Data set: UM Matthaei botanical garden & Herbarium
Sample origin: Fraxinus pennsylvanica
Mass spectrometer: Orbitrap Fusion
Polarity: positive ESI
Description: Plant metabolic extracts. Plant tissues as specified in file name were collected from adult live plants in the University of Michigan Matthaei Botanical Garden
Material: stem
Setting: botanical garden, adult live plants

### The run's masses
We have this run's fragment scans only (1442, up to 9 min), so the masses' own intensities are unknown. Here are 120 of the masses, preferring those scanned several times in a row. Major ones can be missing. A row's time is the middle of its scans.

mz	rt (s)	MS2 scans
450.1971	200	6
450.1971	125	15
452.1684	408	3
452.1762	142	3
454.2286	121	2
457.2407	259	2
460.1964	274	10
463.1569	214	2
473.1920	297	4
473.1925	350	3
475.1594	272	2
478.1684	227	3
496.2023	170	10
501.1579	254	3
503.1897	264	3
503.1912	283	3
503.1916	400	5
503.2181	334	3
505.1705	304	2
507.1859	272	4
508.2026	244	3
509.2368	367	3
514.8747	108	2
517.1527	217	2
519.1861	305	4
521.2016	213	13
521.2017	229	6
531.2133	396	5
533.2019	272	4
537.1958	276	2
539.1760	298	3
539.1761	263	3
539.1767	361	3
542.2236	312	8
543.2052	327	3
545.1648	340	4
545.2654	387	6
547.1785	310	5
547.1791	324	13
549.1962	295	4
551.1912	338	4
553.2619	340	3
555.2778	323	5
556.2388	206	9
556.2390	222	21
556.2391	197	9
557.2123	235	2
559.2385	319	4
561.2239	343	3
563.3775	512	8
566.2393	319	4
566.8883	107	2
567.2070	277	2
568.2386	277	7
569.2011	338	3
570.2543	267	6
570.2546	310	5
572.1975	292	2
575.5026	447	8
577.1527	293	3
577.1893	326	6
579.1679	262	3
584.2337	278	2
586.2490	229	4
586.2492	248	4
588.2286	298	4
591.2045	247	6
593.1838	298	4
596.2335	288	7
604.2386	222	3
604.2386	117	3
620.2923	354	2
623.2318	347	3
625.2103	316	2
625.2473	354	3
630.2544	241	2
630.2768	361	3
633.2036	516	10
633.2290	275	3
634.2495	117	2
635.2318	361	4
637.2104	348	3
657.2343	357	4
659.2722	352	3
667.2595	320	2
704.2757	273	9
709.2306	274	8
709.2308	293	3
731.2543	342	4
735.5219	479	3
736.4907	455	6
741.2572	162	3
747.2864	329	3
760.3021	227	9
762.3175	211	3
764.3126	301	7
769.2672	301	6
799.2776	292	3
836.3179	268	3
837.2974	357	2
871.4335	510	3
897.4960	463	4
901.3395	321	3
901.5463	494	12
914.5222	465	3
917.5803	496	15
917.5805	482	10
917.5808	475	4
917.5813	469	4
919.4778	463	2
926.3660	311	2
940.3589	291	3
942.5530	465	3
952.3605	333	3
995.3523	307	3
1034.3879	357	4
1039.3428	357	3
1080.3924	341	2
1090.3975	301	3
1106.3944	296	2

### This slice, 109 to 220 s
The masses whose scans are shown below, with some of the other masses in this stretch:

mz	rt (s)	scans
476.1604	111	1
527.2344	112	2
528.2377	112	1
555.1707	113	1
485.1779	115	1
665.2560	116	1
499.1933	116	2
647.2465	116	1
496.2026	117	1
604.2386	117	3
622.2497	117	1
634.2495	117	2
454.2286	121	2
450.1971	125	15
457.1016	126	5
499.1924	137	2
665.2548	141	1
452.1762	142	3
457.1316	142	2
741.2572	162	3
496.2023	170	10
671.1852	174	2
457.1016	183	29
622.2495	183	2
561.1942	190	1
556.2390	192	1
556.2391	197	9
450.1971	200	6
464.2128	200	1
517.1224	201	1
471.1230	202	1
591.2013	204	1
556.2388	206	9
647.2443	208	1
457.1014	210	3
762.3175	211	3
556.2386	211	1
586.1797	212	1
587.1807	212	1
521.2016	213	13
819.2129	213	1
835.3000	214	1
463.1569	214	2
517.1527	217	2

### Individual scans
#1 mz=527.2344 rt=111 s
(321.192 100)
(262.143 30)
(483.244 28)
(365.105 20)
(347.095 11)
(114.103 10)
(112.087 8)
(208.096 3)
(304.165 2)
Mass differences fit CO2 to 483.244. By mass alone: 114.103 C5H12N3+, 112.087 C5H10N3+.

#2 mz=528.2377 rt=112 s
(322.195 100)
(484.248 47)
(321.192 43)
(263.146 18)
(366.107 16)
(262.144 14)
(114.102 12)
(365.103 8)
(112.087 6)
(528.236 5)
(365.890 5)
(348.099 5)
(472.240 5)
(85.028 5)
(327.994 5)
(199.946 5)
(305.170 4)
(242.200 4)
Mass differences fit CO2 to 484.248. By mass alone: 114.102 C5H12N3+, 112.087 C5H10N3+.

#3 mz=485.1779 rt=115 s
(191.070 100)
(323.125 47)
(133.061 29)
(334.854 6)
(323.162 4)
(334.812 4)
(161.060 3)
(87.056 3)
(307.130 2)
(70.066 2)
Ion formula probably C24H30NaO9+.
Annotated peaks: m/z 191.070 C11H11O3+; m/z 323.125 C18H20NaO4+ (C6H10O5 lost); m/z 323.162 C19H24NaO3+ (C5H6O6 lost)

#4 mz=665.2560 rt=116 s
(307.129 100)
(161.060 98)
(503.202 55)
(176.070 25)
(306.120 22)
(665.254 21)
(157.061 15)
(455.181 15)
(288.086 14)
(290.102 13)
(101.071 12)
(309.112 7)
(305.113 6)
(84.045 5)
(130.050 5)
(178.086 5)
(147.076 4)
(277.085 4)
Tentative formulas, best first: C32H37N6O10+, score 0.08. Mass differences fit C6H10O5 to 503.202. By mass alone: 157.061 C6H9N2O3+, 101.071 C4H9N2O+.

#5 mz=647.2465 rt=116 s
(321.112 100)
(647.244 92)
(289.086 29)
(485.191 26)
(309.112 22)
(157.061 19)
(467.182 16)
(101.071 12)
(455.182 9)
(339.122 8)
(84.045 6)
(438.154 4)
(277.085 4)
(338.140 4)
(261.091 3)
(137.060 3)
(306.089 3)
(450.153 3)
Tentative formulas, best first: C32H35N6O9+, score 0.13. Mass differences fit C6H12O6 to 467.182. By mass alone: 157.061 C6H9N2O3+, 101.071 C4H9N2O+, 84.045 C4H6NO+.

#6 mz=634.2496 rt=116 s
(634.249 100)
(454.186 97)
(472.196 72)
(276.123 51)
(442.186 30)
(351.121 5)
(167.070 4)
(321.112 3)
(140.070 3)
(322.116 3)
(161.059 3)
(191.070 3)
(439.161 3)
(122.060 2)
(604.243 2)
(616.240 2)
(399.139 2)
Ion formula probably C31H40NO13+.
Annotated peaks: m/z 167.070 C9H11O3+; m/z 276.123 C15H18NO4+; m/z 351.121 C21H19O5+; m/z 442.186 C24H28NO7+ (C7H12O6 lost); m/z 454.186 C25H28NO7+ (C6H12O6 lost); m/z 472.196 C25H30NO8+ (C6H10O5 lost); m/z 634.249 C31H40NO13+ (precursor)

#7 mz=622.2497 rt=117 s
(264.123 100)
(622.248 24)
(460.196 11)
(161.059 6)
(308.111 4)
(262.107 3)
Ion formula probably C30H40NO13+.
Annotated peaks: m/z 161.059 C10H9O2+; m/z 264.123 C14H18NO4+; m/z 460.196 C24H30NO8+ (C6H10O5 lost); m/z 622.248 C30H40NO13+ (precursor)

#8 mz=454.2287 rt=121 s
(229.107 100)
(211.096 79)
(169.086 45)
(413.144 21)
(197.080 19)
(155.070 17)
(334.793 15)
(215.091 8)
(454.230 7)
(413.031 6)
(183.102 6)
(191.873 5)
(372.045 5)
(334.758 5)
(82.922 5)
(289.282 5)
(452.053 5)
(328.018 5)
C19H36NO11+; most likely C19H32O11 as [M+NH4]+. No structure assigned.
Annotated peaks: m/z 155.070 C8H11O3+; m/z 169.086 C9H13O3+; m/z 183.102 C10H15O3+; m/z 197.080 C10H13O4+; m/z 211.096 C11H15O4+; m/z 215.091 C10H15O5+; m/z 229.107 C11H17O5+; m/z 454.230 C19H36NO11+ (precursor)

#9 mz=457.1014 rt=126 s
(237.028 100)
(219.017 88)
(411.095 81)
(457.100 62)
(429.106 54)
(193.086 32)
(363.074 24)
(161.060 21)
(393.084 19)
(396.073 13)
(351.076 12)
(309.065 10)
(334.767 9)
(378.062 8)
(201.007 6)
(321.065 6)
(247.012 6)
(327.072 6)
Likely metal adduct ion.

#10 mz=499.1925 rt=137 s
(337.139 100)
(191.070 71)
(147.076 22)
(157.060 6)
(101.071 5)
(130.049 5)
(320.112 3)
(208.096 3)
Tentative formulas, best first: C22H31N2O11+, score 0.65. The first would be C22H30N2O11 as [M+H]+. Under C22H31N2O11+: fragment formulas: 337.139 C16H21N2O6+, 191.070 C11H11O3+, 157.060 C6H9N2O3+, 147.076 C5H11N2O3+, 130.049 C5H8NO3+, 101.071 C4H9N2O+. Mass differences fit C6H10O5 to 337.139.

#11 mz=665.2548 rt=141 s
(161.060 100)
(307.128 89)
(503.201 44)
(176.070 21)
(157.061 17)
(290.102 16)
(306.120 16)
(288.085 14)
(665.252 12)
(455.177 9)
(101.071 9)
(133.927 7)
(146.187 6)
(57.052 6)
Tentative formulas, best first: C31H41N2O14+, score 0.38. Mass differences fit C6H10O5 to 503.201. By mass alone: 157.061 C6H9N2O3+, 101.071 C4H9N2O+.

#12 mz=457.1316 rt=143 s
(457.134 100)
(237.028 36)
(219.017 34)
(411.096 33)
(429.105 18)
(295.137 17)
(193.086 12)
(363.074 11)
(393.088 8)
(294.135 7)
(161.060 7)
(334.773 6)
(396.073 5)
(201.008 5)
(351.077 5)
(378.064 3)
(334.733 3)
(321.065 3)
Ion formula probably C18H26NaO12+. This scan alone may not settle the call.

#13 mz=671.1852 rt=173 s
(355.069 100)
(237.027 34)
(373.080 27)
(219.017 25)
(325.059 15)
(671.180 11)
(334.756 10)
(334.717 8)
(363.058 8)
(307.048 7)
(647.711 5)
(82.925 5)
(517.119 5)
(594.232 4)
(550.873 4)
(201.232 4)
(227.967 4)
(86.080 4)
Likely siloxane background ion.

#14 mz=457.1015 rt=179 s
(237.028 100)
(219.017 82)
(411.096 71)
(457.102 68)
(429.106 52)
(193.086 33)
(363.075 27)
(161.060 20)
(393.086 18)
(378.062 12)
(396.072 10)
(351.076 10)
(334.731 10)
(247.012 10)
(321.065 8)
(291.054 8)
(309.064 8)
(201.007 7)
Likely metal adduct ion.

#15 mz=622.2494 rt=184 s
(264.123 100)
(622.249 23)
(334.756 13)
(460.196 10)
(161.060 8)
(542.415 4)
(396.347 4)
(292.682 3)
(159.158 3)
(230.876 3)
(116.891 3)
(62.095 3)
Tentative formulas, best first: C30H40NO13+, score 0.53. The first would be C30H36O13 as [M+NH4]+. Under C30H40NO13+: assigned ions: 460.196 C24H30NO8+, 264.123 C14H18NO4+, 161.060 C10H9O2+.

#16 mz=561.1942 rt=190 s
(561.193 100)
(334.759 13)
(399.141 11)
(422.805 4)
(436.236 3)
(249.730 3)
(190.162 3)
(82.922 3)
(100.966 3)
Ion formula probably C26H34NaO12+.

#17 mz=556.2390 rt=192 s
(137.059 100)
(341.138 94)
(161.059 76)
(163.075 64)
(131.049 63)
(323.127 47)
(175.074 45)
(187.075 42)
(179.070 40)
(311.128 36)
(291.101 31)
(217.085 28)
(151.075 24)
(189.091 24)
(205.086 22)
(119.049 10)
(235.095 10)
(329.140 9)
[M+NH4]+ of C26H34O12; a weak lead is COc1cc(C(OC2OC(CO)C(O)C(O)C2O)C(CO)Oc2ccc(C=CCO)cc2OC)ccc1O or something close to it.
Annotated peaks: m/z 119.049 C8H7O+; m/z 131.049 C9H7O+; m/z 137.059 C8H9O2+; m/z 151.075 C9H11O2+; m/z 161.059 C10H9O2+; m/z 163.075 C10H11O2+; m/z 175.074 C11H11O2+; m/z 179.070 C10H11O3+; m/z 187.075 C12H11O2+; m/z 189.091 C12H13O2+; m/z 205.086 C12H13O3+; m/z 217.085 C13H13O3+; m/z 291.101 C19H15O3+

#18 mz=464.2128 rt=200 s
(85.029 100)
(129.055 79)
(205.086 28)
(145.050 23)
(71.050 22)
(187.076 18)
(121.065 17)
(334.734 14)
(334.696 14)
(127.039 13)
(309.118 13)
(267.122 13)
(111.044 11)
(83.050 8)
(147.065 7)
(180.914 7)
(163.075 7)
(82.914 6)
C20H34NO11+; most likely C20H30O11 as [M+NH4]+. No structure assigned.
Candidates for C20H30O11 [M+NH4]+, with the chance of each: 8% crosatoside B, CC1OC(OC2C(OCCc3ccc(O)cc3)OC(CO)C(O)C2O)C(O)C(O)C1O; 7% CC1OC(OCC2OC(Oc3ccc(CCO)cc3)C(O)C(O)C2O)C(O)C(O)C1O; 5% CC1OC(OCC2OC(OCCc3ccc(O)cc3)C(O)C(O)C2O)C(O)C(O)C1O; 80% other
Annotated peaks: m/z 71.050 C4H7O+; m/z 83.050 C5H7O+; m/z 85.029 C4H5O2+; m/z 111.044 C6H7O2+; m/z 121.065 C8H9O+; m/z 127.039 C6H7O3+; m/z 129.055 C6H9O3+; m/z 145.050 C6H9O4+; m/z 147.065 C6H11O4+; m/z 163.075 C10H11O2+; m/z 187.076 C12H11O2+; m/z 205.086 C12H13O3+; m/z 267.122 C14H19O5+ (C6H15NO6 lost); m/z 309.118 C12H21O9+ (C8H13NO2 lost)

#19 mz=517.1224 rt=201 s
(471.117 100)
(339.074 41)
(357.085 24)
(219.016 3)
Tentative formulas, best first: C27H21N2O9+, score 0.11. Mass differences fit CH2O2 to 471.117.

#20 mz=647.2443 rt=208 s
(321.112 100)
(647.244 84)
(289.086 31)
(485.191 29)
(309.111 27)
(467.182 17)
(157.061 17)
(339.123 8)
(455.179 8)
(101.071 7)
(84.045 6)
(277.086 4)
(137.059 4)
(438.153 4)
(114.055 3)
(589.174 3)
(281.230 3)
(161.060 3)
Mass differences fit C6H10O5 to 485.191, C6H12O6 to 467.182. By mass alone: 157.061 C6H9N2O3+, 101.071 C4H9N2O+, 84.045 C4H6NO+.

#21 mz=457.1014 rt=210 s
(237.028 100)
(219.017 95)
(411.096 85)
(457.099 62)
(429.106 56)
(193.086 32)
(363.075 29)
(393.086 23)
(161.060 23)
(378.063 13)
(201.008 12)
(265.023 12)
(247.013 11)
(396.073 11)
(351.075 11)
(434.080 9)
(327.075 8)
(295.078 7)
Likely metal adduct ion.

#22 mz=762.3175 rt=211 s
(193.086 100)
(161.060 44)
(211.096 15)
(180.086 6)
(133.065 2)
C34H52NO18+; most likely C34H48O18 as [M+NH4]+. No structure assigned.
Annotated peaks: m/z 161.060 C10H9O2+; m/z 180.086 C6H14NO5+; m/z 193.086 C11H13O3+; m/z 211.096 C11H15O4+

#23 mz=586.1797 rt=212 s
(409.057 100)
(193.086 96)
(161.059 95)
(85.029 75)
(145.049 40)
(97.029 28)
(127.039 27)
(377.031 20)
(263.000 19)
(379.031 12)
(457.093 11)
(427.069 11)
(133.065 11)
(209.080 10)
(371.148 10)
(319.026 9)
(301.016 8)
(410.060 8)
By mass alone: 145.049 C6H9O4+, 127.039 C6H7O3+, 97.029 C5H5O2+, 85.029 C4H5O2+.

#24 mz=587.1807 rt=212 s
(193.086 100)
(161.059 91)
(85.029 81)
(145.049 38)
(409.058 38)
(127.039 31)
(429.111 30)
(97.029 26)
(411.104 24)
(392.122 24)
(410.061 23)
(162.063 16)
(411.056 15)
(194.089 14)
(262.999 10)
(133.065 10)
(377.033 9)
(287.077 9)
Tentative formulas, best first: C27H31N4O9S+, score 0.09. By mass alone: 145.049 C6H9O4+, 127.039 C6H7O3+, 97.029 C5H5O2+, 85.029 C4H5O2+.

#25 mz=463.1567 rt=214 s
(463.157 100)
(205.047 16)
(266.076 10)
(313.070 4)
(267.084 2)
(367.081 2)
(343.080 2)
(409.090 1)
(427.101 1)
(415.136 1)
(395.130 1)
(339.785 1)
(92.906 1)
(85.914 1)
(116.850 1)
[M+Na]+ of C21H28O10; best candidate, uncertain: COc1cc(C(O)C(CO)Oc2c(OC)cc(C(O)C(O)CO)cc2OC)ccc1O.
Candidates for C21H28O10 [M+Na]+, with the chance of each: 58% COc1cc(C(O)C(CO)Oc2c(OC)cc(C(O)C(O)CO)cc2OC)ccc1O; 42% other
Annotated peaks: m/z 205.047 C9H10NaO4+; m/z 266.076 C11H15NaO6+•; m/z 267.084 C11H16NaO6+ (C10H12O4 lost); m/z 343.080 C18H15O7+; m/z 395.130 C17H24NaO9+ (C4H4O lost); m/z 415.136 C20H24NaO8+ (CH4O2 lost); m/z 463.157 C21H28NaO10+ (precursor)

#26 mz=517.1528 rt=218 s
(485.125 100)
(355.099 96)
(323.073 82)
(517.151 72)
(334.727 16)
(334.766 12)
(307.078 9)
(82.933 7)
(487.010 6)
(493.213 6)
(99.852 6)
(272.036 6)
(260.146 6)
C20H30NaO14+; most likely C20H30O14 as [M+Na]+. No structure assigned.
Annotated peaks: m/z 307.078 C13H16NaO7+; m/z 323.073 C13H16NaO8+ (C7H14O6 lost); m/z 355.099 C14H20NaO9+ (C6H10O5 lost); m/z 485.125 C19H26NaO13+ (CH4O lost); m/z 517.151 C20H30NaO14+ (precursor)

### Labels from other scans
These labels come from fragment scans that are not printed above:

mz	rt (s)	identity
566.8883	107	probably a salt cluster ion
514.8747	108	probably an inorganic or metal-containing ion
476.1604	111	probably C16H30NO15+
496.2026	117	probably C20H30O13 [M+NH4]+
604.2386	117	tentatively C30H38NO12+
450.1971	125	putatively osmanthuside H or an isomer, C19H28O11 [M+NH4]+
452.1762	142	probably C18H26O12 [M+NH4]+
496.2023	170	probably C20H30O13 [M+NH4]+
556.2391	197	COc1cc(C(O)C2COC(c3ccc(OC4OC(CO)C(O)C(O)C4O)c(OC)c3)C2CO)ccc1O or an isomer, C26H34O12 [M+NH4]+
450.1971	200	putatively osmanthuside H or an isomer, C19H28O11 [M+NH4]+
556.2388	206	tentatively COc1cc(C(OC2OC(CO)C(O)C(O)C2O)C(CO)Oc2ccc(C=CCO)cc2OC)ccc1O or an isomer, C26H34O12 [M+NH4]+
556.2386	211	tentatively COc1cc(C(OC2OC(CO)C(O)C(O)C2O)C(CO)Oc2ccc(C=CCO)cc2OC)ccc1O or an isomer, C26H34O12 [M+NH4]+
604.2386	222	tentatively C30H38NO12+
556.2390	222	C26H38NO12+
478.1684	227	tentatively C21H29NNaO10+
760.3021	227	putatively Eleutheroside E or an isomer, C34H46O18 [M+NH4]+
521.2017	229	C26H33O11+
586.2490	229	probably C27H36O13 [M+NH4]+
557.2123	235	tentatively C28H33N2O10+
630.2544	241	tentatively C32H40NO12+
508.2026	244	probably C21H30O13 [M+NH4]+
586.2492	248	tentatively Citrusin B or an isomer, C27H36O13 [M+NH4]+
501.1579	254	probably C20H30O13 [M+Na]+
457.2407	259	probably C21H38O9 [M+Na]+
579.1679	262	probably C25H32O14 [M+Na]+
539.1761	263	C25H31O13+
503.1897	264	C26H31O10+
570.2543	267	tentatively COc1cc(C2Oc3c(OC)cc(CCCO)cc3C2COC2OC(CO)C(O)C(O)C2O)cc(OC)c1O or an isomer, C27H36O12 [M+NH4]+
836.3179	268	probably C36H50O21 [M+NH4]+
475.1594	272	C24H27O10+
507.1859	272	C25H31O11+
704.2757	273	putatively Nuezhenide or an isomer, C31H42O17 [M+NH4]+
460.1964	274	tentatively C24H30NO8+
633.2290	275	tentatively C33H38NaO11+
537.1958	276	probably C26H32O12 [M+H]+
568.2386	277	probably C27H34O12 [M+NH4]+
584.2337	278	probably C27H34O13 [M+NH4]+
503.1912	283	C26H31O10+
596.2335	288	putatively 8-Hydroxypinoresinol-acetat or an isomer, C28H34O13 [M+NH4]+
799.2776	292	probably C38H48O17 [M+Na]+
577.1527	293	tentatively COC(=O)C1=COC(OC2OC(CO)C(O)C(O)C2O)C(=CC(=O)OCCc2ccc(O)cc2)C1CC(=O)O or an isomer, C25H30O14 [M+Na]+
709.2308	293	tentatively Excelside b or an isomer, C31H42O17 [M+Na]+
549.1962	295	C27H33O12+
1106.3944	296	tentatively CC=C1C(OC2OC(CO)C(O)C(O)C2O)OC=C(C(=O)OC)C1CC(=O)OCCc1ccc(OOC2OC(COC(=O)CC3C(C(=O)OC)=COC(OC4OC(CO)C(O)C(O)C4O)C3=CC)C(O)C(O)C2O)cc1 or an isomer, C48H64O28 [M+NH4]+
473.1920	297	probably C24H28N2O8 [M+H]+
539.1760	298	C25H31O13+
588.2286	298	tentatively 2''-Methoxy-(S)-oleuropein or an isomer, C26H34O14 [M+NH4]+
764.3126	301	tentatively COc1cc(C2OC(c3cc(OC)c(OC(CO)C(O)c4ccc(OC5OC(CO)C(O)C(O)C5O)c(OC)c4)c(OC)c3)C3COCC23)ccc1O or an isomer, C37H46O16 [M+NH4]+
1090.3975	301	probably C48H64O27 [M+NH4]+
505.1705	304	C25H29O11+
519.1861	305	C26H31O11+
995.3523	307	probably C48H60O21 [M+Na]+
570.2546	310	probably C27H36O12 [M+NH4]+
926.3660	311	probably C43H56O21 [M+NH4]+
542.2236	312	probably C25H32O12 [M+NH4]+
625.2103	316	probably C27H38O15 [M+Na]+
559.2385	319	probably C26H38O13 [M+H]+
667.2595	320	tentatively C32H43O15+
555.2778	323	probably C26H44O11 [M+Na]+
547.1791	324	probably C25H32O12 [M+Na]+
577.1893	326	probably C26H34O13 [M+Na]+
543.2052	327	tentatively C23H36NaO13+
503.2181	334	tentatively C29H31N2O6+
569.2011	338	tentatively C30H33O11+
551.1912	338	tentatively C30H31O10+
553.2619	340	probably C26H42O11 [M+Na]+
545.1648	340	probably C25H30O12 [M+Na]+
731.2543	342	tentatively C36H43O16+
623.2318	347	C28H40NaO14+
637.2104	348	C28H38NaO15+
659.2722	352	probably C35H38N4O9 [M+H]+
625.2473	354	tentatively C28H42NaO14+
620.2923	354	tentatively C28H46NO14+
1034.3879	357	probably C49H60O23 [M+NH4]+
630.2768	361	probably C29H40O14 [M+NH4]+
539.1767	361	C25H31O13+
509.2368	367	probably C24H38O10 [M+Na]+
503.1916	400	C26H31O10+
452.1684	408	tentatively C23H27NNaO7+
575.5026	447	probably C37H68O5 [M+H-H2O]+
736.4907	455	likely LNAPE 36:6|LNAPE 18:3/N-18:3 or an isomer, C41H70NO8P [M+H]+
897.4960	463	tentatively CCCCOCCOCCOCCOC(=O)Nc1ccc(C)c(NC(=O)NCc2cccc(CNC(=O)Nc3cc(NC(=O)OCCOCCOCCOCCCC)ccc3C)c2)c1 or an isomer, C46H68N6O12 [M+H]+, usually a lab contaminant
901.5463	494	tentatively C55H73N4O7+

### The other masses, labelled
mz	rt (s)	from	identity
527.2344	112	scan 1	no label
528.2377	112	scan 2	no label
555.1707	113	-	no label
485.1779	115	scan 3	tentatively C24H30NaO9+
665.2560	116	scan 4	no label
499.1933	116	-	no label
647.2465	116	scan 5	no label
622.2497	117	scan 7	tentatively C30H40NO13+
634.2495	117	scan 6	tentatively C31H40NO13+
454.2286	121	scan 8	probably C19H32O11 [M+NH4]+
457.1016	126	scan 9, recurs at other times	probably a metal adduct ion (perhaps background, or a peak's tail)
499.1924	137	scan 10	no label
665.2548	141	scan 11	no label
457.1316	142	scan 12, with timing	probably [M+Na]+ of the molecule that gives 452.1762 (C18H26O12)
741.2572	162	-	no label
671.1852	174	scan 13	probably a siloxane background ion
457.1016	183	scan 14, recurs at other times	probably a metal adduct ion (perhaps background, or a peak's tail)
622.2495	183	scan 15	no label
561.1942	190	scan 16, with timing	probably [M+Na]+ of the molecule that gives 556.2390 (C26H34O12)
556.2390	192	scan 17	tentatively COc1cc(C(OC2OC(CO)C(O)C(O)C2O)C(CO)Oc2ccc(C=CCO)cc2OC)ccc1O or an isomer, C26H34O12 [M+NH4]+
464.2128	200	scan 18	probably C20H30O11 [M+NH4]+
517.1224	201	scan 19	no label
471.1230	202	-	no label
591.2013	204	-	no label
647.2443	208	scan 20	no label
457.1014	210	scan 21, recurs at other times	probably a metal adduct ion (perhaps background, or a peak's tail)
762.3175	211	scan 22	probably C34H48O18 [M+NH4]+
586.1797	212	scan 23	no label
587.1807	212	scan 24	no label
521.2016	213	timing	probably [M+H-H2O]+ of the molecule that gives 556.2386 (C26H34O12)
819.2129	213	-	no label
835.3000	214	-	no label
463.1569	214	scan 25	tentatively COc1cc(C(O)C(CO)Oc2c(OC)cc(C(O)C(O)CO)cc2OC)ccc1O, C21H28O10 [M+Na]+
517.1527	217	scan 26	probably C20H30O14 [M+Na]+
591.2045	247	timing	probably [M+Na]+ of the molecule that gives 586.2492 (tentatively Citrusin B or an isomer)
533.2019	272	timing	probably [M+H-H2O]+ of the molecule that gives 568.2386 (C27H34O12)
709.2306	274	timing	probably [M+Na]+ of the molecule that gives 704.2757 (putatively Nuezhenide or an isomer)
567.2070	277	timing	probably [M+H]+ of the molecule that gives 584.2337 (C27H34O13)
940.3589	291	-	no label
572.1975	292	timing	probably [M+NH4]+ of the molecule that gives 577.1527 (C25H30O14)
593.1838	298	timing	probably [M+Na]+ of the molecule that gives 588.2286 (tentatively 2''-Methoxy-(S)-oleuropein or an isomer)
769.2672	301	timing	probably [M+Na]+ of the molecule that gives 764.3126 (C37H46O16)
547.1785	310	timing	probably [M+Na]+ of the molecule that gives 542.2236 (C25H32O12)
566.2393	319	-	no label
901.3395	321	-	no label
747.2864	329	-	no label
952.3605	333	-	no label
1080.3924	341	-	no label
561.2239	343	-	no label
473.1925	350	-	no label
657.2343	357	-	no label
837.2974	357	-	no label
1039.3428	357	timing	probably [M+Na]+ of the molecule that gives 1034.3879 (C49H60O23)
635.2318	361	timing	probably [M+Na]+ of the molecule that gives 630.2768 (C29H40O14)
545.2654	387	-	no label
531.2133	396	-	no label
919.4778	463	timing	probably [M+Na]+ of the molecule that gives 897.4960 (C46H68N6O12), usually a lab contaminant
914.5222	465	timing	probably [M+NH4]+ of the molecule that gives 897.4960 (C46H68N6O12), usually a lab contaminant
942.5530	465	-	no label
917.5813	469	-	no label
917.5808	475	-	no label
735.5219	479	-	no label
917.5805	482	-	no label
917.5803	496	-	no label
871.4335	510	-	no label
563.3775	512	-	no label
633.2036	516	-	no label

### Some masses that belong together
- At 142 s, 2 masses probably come from one molecule, C18H26O12: 452.1762 [M+NH4]+ and 457.1316 [M+Na]+.
- At 192 s, 2 masses probably come from one molecule, tentatively COc1cc(C(OC2OC(CO)C(O)C(O)C2O)C(CO)Oc2ccc(C=CCO)cc2OC)ccc1O or an isomer (C26H34O12): 556.2390 [M+NH4]+ and 561.1942 [M+Na]+.
- At 211 s, 2 masses probably come from one molecule, tentatively COc1cc(C(OC2OC(CO)C(O)C(O)C2O)C(CO)Oc2ccc(C=CCO)cc2OC)ccc1O or an isomer (C26H34O12): 556.2386 [M+NH4]+ and 521.2016 [M+H-H2O]+.
- At 248 s, 2 masses probably come from one molecule, tentatively Citrusin B or an isomer (C27H36O13): 586.2492 [M+NH4]+ and 591.2045 [M+Na]+.
- At 273 s, 2 masses probably come from one molecule, putatively Nuezhenide or an isomer (C31H42O17): 704.2757 [M+NH4]+ and 709.2306 [M+Na]+.
- At 277 s, 2 masses probably come from one molecule, C27H34O12: 568.2386 [M+NH4]+ and 533.2019 [M+H-H2O]+.
- At 278 s, 2 masses probably come from one molecule, C27H34O13: 584.2337 [M+NH4]+ and 567.2070 [M+H]+.
- At 293 s, 2 masses probably come from one molecule, tentatively COC(=O)C1=COC(OC2OC(CO)C(O)C(O)C2O)C(=CC(=O)OCCc2ccc(O)cc2)C1CC(=O)O or an isomer (C25H30O14): 577.1527 [M+Na]+ and 572.1975 [M+NH4]+.
- At 298 s, 2 masses probably come from one molecule, tentatively 2''-Methoxy-(S)-oleuropein or an isomer (C26H34O14): 588.2286 [M+NH4]+ and 593.1838 [M+Na]+.
- At 301 s, 2 masses probably come from one molecule, tentatively COc1cc(C2OC(c3cc(OC)c(OC(CO)C(O)c4ccc(OC5OC(CO)C(O)C(O)C5O)c(OC)c4)c(OC)c3)C3COCC23)ccc1O or an isomer (C37H46O16): 764.3126 [M+NH4]+ and 769.2672 [M+Na]+.
- At 312 s, 2 masses probably come from one molecule, C25H32O12: 542.2236 [M+NH4]+ and 547.1785 [M+Na]+.
- At 357 s, 2 masses probably come from one molecule, C49H60O23: 1034.3879 [M+NH4]+ and 1039.3428 [M+Na]+.
- At 361 s, 2 masses probably come from one molecule, C29H40O14: 630.2768 [M+NH4]+ and 635.2318 [M+Na]+.
- At 463 s, 3 masses probably come from one molecule, tentatively CCCCOCCOCCOCCOC(=O)Nc1ccc(C)c(NC(=O)NCc2cccc(CNC(=O)Nc3cc(NC(=O)OCCOCCOCCOCCCC)ccc3C)c2)c1 or an isomer (C46H68N6O12), usually a lab contaminant: 897.4960 [M+H]+, 919.4778 [M+Na]+ and 914.5222 [M+NH4]+.